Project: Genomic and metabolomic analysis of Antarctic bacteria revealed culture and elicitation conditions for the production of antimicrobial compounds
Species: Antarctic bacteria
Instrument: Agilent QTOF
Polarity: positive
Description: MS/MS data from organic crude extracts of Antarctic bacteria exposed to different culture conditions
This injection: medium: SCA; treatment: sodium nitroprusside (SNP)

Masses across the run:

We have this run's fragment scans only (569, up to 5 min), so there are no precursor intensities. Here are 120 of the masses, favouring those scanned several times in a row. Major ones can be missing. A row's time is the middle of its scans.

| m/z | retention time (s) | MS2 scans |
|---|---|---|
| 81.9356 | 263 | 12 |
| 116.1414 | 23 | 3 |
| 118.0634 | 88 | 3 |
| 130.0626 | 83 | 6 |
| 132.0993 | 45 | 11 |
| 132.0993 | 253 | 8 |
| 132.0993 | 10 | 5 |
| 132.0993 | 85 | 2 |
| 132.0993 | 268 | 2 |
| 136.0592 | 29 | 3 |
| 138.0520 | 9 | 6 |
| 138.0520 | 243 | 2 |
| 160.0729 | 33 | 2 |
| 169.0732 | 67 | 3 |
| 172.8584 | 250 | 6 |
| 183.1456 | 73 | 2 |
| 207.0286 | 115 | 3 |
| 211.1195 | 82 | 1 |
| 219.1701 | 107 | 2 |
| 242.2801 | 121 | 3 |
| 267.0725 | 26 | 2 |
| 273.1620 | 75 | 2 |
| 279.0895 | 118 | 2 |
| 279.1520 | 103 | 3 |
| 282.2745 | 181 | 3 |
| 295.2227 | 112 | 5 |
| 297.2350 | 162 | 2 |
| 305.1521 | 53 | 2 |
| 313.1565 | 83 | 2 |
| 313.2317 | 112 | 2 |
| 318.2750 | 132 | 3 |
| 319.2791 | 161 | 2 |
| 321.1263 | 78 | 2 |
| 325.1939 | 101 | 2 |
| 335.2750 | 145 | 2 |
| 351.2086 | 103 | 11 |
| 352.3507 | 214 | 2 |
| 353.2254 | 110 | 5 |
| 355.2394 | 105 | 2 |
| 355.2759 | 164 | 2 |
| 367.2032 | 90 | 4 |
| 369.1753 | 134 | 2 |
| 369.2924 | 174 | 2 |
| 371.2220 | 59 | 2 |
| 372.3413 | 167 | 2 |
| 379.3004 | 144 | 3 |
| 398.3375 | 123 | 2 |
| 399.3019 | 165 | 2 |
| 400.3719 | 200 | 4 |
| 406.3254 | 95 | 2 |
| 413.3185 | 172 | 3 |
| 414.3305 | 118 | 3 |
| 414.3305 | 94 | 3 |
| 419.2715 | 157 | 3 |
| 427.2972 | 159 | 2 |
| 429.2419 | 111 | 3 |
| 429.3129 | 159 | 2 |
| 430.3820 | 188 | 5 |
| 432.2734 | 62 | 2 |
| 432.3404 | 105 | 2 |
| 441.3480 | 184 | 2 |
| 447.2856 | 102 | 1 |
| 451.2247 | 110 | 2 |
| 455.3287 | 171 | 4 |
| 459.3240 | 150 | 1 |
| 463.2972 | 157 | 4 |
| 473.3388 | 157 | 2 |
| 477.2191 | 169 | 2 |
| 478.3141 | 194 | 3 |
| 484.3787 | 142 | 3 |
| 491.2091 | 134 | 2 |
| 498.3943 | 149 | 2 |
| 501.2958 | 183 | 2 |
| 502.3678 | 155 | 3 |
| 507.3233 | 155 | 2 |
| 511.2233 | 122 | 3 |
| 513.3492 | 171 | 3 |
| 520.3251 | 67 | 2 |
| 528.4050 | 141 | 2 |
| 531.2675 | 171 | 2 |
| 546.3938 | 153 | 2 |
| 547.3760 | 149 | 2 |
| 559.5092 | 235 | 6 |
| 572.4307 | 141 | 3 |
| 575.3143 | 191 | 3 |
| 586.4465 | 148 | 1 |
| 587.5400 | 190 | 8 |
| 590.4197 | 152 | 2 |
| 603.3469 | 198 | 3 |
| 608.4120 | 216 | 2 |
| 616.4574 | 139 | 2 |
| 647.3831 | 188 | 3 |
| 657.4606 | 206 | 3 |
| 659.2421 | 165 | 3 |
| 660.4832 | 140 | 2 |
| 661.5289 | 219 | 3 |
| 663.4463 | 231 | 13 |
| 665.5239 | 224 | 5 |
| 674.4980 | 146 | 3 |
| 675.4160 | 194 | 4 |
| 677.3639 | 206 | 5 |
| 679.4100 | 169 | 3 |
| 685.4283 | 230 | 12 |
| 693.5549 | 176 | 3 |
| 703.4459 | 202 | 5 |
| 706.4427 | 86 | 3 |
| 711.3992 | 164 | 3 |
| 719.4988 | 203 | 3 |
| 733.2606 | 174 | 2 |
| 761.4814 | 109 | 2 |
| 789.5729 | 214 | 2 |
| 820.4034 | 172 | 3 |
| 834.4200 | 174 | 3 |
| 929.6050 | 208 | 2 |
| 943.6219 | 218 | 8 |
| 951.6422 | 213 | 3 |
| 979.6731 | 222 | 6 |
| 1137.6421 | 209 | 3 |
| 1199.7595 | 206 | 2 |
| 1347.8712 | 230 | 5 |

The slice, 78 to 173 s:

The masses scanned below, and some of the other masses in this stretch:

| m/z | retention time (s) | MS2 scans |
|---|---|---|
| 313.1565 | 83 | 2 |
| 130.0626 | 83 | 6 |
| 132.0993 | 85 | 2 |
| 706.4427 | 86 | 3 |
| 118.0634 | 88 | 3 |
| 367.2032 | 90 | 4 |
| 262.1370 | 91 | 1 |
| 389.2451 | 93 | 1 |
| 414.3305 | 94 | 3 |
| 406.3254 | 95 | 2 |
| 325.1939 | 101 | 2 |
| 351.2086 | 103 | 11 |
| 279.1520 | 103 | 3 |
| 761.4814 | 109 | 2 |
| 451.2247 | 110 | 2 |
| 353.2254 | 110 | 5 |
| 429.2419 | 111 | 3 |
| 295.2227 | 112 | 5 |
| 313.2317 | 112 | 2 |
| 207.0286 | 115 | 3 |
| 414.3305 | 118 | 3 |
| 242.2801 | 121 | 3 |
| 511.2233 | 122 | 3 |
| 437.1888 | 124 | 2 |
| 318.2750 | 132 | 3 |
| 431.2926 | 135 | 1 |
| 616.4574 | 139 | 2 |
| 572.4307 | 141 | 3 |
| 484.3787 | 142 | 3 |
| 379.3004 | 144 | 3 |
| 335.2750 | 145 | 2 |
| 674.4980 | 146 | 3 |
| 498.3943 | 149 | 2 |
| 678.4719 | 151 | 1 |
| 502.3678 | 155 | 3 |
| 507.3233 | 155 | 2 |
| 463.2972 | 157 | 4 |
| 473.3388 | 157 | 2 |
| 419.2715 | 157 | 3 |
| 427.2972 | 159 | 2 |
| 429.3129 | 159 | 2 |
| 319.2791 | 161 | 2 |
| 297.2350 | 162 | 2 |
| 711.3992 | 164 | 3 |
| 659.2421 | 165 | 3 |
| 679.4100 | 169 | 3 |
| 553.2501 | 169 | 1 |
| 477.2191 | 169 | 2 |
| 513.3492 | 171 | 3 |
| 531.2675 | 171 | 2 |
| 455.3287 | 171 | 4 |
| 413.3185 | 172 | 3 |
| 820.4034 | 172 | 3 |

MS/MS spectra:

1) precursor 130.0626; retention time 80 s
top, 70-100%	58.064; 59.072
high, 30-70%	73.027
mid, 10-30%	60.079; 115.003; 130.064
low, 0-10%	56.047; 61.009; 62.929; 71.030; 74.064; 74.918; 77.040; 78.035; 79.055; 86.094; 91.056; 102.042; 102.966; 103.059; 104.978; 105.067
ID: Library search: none. Formula: undetermined. Fragments with one fitting formula: 73.027 C3H5O2+.

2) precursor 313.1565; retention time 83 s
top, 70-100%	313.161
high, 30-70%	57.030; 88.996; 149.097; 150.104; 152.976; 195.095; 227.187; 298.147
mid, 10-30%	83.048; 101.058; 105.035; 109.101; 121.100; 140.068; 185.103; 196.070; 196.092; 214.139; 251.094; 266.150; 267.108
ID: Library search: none. Formula candidates: C15H25N2O3S+ 0.14. Fragments with one fitting formula: 109.101 C8H13+.

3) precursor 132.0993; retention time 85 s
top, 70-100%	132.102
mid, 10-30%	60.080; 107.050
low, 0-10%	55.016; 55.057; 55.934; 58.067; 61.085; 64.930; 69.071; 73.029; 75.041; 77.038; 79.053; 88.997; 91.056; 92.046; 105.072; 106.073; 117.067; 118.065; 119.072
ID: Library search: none. Formula: undetermined. Fragments with one fitting formula: 60.080 C3H10N+.

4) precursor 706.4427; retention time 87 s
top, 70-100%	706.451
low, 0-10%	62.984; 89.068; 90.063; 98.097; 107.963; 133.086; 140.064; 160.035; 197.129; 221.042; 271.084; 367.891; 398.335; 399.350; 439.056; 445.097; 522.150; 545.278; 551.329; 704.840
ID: Ion formula probably C39H64NO10+. This scan alone may not settle the call.

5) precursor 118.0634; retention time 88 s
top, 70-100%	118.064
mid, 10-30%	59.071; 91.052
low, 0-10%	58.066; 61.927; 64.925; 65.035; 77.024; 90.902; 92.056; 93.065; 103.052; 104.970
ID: Ion formula probably C8H8N+. This scan alone may not settle the call.

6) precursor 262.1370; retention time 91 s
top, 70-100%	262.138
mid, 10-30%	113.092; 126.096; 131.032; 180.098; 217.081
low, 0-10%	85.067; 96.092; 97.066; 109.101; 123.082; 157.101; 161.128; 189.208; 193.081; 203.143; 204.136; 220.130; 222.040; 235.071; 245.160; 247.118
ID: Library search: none. Formula: undetermined. Neutral losses: C2H7N to 217.081. Fragments with one fitting formula: 157.101 C12H13+, 109.101 C8H13+.

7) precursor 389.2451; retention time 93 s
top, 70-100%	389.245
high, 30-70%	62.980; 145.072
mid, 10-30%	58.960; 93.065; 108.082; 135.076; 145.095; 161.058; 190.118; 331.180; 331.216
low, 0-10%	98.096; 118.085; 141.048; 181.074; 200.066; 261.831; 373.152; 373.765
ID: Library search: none. Formula: undetermined. Fragments with one fitting formula: 145.095 C6H13N2O2+, 118.085 C5H12NO2+, 108.082 C7H10N+, 98.096 C6H12N+.

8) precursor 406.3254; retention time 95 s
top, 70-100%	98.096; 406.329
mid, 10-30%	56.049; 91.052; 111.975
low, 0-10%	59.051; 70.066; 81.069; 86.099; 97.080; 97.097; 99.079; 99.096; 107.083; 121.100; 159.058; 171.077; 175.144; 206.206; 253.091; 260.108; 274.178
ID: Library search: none. Formula candidates: C20H44N3O5+ 0.11. Fragments with one fitting formula: 98.096 C6H12N+, 70.066 C4H8N+, 56.049 C3H6N+.

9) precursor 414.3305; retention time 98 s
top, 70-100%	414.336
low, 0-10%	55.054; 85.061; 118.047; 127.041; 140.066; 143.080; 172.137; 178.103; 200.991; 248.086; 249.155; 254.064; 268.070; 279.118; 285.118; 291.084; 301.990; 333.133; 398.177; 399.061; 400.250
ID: Ion formula probably C27H44NO2+. This scan alone may not settle the call.

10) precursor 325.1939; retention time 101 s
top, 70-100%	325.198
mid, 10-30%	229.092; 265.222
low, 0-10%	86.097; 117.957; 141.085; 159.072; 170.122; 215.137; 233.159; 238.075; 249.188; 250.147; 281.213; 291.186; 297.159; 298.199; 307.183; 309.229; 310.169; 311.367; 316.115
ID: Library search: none. Formula: undetermined. Neutral losses: H2O to 307.183. Fragments with one fitting formula: 86.097 C5H12N+.

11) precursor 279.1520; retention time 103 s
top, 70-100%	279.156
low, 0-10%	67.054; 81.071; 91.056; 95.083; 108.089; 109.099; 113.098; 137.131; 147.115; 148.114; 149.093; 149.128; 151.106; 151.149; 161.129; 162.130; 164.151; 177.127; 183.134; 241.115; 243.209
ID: Ion formula probably C11H23N2O6+. May be an in-source fragment.

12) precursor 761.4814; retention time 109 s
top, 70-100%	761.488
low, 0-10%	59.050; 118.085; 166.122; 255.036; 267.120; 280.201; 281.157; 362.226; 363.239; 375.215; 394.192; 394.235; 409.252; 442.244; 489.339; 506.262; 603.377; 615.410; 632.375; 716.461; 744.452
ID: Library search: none. Formula: undetermined. Neutral losses: NH3 to 744.452, CH3NO to 716.461. Fragments with one fitting formula: 118.085 C5H12NO2+, 59.050 C3H7O+.

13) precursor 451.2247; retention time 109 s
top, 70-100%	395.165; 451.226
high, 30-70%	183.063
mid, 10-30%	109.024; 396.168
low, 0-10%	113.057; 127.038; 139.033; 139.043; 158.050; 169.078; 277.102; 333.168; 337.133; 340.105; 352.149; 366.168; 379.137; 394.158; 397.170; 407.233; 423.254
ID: Ion formula probably C22H36NaO8+. This ion alone may not settle the call. Estimated probability 0.66.
Assigned peaks:
451.226 C22H36NaO8+ (precursor)
395.165 C18H28NaO8+ (C4H8 lost)
379.137 C17H24NaO8+ (C5H12 lost)
277.102 C13H18NaO5+
183.063 C7H12NaO4+
127.038 C6H7O3+
113.057 C4H10NaO2+
109.024 C4H6NaO2+

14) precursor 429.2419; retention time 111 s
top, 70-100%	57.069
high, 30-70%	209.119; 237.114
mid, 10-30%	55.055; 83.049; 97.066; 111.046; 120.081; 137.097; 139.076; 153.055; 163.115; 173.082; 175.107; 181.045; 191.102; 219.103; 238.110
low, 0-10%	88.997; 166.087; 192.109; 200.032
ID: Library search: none. Formula: undetermined. Fragments with one fitting formula: 137.097 C9H13O+, 57.069 C4H9+, 55.055 C4H7+.

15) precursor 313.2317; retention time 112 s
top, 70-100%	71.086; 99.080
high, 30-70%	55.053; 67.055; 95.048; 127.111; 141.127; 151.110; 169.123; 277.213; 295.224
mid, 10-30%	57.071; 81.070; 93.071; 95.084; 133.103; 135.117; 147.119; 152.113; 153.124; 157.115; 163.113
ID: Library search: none. Formula: undetermined. Fragments with one fitting formula: 135.117 C10H15+, 93.071 C7H9+, 81.070 C6H9+, 71.086 C5H11+, 67.055 C5H7+, 57.071 C4H9+, 55.053 C4H7+.

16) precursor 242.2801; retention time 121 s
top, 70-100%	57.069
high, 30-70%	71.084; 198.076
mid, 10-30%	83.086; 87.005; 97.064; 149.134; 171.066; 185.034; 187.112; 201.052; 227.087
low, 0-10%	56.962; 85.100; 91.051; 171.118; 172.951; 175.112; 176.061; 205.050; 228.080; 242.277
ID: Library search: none. Formula: undetermined. Fragments with one fitting formula: 71.084 C5H11+.

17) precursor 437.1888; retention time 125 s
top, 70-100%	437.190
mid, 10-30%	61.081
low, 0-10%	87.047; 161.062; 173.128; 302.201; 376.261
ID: Ion formula probably C24H30NaO6+. This ion alone may not settle the call.

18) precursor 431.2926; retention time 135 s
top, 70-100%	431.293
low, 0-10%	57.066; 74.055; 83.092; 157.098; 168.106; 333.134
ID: The ion is C21H44NaO7+. This ion alone may not settle the call.

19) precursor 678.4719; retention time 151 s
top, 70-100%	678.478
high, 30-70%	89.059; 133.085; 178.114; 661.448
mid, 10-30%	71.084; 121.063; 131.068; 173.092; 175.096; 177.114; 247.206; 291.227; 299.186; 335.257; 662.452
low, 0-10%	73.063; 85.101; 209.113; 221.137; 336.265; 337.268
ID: Ion formula probably C35H68NO11+. Estimated probability 0.68.
Assigned peaks:
678.478 C35H68NO11+ (precursor)
662.452 C34H64NO11+ (CH4 lost)
661.448 C35H65O11+ (NH3 lost)
335.257 C21H35O3+
299.186 C16H27O5+
247.206 C17H27O+
221.137 C10H21O5+
175.096 C8H15O4+
133.085 C6H13O3+
131.068 C6H11O3+
121.063 C8H9O+
89.059 C4H9O2+
85.101 C6H13+
71.084 C5H11+

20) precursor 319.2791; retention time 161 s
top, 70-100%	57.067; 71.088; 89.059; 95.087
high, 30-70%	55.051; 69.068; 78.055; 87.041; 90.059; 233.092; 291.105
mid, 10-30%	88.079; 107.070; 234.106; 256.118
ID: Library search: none. Formula: undetermined. Fragments with one fitting formula: 95.087 C7H11+, 89.059 C4H9O2+, 78.055 C2H8NO2+, 69.068 C5H9+.

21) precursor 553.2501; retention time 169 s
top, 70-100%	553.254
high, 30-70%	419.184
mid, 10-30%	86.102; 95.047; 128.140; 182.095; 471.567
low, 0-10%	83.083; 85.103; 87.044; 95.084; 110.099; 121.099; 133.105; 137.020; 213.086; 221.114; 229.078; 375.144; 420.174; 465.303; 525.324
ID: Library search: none. Formula: undetermined. Fragments with one fitting formula: 87.044 C4H7O2+.

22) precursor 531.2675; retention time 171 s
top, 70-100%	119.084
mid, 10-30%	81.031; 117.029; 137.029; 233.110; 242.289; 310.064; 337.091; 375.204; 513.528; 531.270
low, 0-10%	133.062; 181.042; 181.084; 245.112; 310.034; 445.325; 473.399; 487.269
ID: Ion formula probably C28H39N2O8+. This ion alone may not settle the call. Estimated probability 0.77.
Assigned peaks:
531.270 C28H39N2O8+ (precursor)
337.091 C16H17O8+
245.112 C10H17N2O5+
233.110 C9H17N2O5+
181.084 C10H13O3+
119.084 C9H11+
117.029 C3H5N2O3+

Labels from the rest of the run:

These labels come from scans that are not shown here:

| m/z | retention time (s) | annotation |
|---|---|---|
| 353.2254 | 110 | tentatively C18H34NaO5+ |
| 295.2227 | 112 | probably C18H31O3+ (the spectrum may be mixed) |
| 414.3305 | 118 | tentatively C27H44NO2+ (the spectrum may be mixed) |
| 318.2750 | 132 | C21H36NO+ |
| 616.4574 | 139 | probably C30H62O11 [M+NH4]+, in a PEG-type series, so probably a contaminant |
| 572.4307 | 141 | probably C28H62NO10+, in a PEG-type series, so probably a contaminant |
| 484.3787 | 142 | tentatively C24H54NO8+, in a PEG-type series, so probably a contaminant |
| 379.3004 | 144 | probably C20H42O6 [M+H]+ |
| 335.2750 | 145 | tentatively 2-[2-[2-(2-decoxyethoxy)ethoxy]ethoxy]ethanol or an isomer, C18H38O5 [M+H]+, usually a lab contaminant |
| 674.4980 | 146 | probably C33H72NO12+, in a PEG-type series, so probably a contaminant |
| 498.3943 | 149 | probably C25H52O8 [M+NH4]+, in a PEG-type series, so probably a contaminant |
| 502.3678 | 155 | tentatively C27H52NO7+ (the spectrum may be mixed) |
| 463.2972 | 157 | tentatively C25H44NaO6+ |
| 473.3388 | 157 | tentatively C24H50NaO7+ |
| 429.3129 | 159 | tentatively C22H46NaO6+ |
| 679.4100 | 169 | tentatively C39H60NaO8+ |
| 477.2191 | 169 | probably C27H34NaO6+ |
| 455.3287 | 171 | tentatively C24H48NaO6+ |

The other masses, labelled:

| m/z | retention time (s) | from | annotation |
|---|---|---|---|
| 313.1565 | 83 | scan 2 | unlabelled |
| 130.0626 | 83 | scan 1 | unlabelled |
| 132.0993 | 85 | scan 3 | unlabelled |
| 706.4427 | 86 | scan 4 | tentatively C39H64NO10+ |
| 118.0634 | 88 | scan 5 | tentatively C8H8N+ |
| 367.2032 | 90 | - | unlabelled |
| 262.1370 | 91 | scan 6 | unlabelled |
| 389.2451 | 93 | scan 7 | unlabelled |
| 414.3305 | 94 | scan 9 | tentatively C27H44NO2+ |
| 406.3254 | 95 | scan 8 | unlabelled |
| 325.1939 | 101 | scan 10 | unlabelled |
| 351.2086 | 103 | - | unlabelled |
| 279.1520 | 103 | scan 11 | tentatively C11H23N2O6+ |
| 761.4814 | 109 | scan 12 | unlabelled |
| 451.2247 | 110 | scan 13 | tentatively C22H36NaO8+ |
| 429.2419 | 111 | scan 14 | unlabelled |
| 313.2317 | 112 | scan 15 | unlabelled |
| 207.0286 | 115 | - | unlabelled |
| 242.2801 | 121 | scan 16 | unlabelled |
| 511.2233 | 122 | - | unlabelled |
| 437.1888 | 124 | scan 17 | tentatively C24H30NaO6+ |
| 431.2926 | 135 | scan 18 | probably C21H44NaO7+ |
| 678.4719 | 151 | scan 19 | tentatively C35H68NO11+ |
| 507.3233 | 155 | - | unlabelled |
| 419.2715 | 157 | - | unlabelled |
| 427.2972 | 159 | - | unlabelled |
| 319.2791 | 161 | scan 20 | unlabelled |
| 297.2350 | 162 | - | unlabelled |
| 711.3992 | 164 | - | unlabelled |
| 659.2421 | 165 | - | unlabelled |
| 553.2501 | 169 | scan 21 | unlabelled |
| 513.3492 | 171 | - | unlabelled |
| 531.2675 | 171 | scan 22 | tentatively C28H39N2O8+ |
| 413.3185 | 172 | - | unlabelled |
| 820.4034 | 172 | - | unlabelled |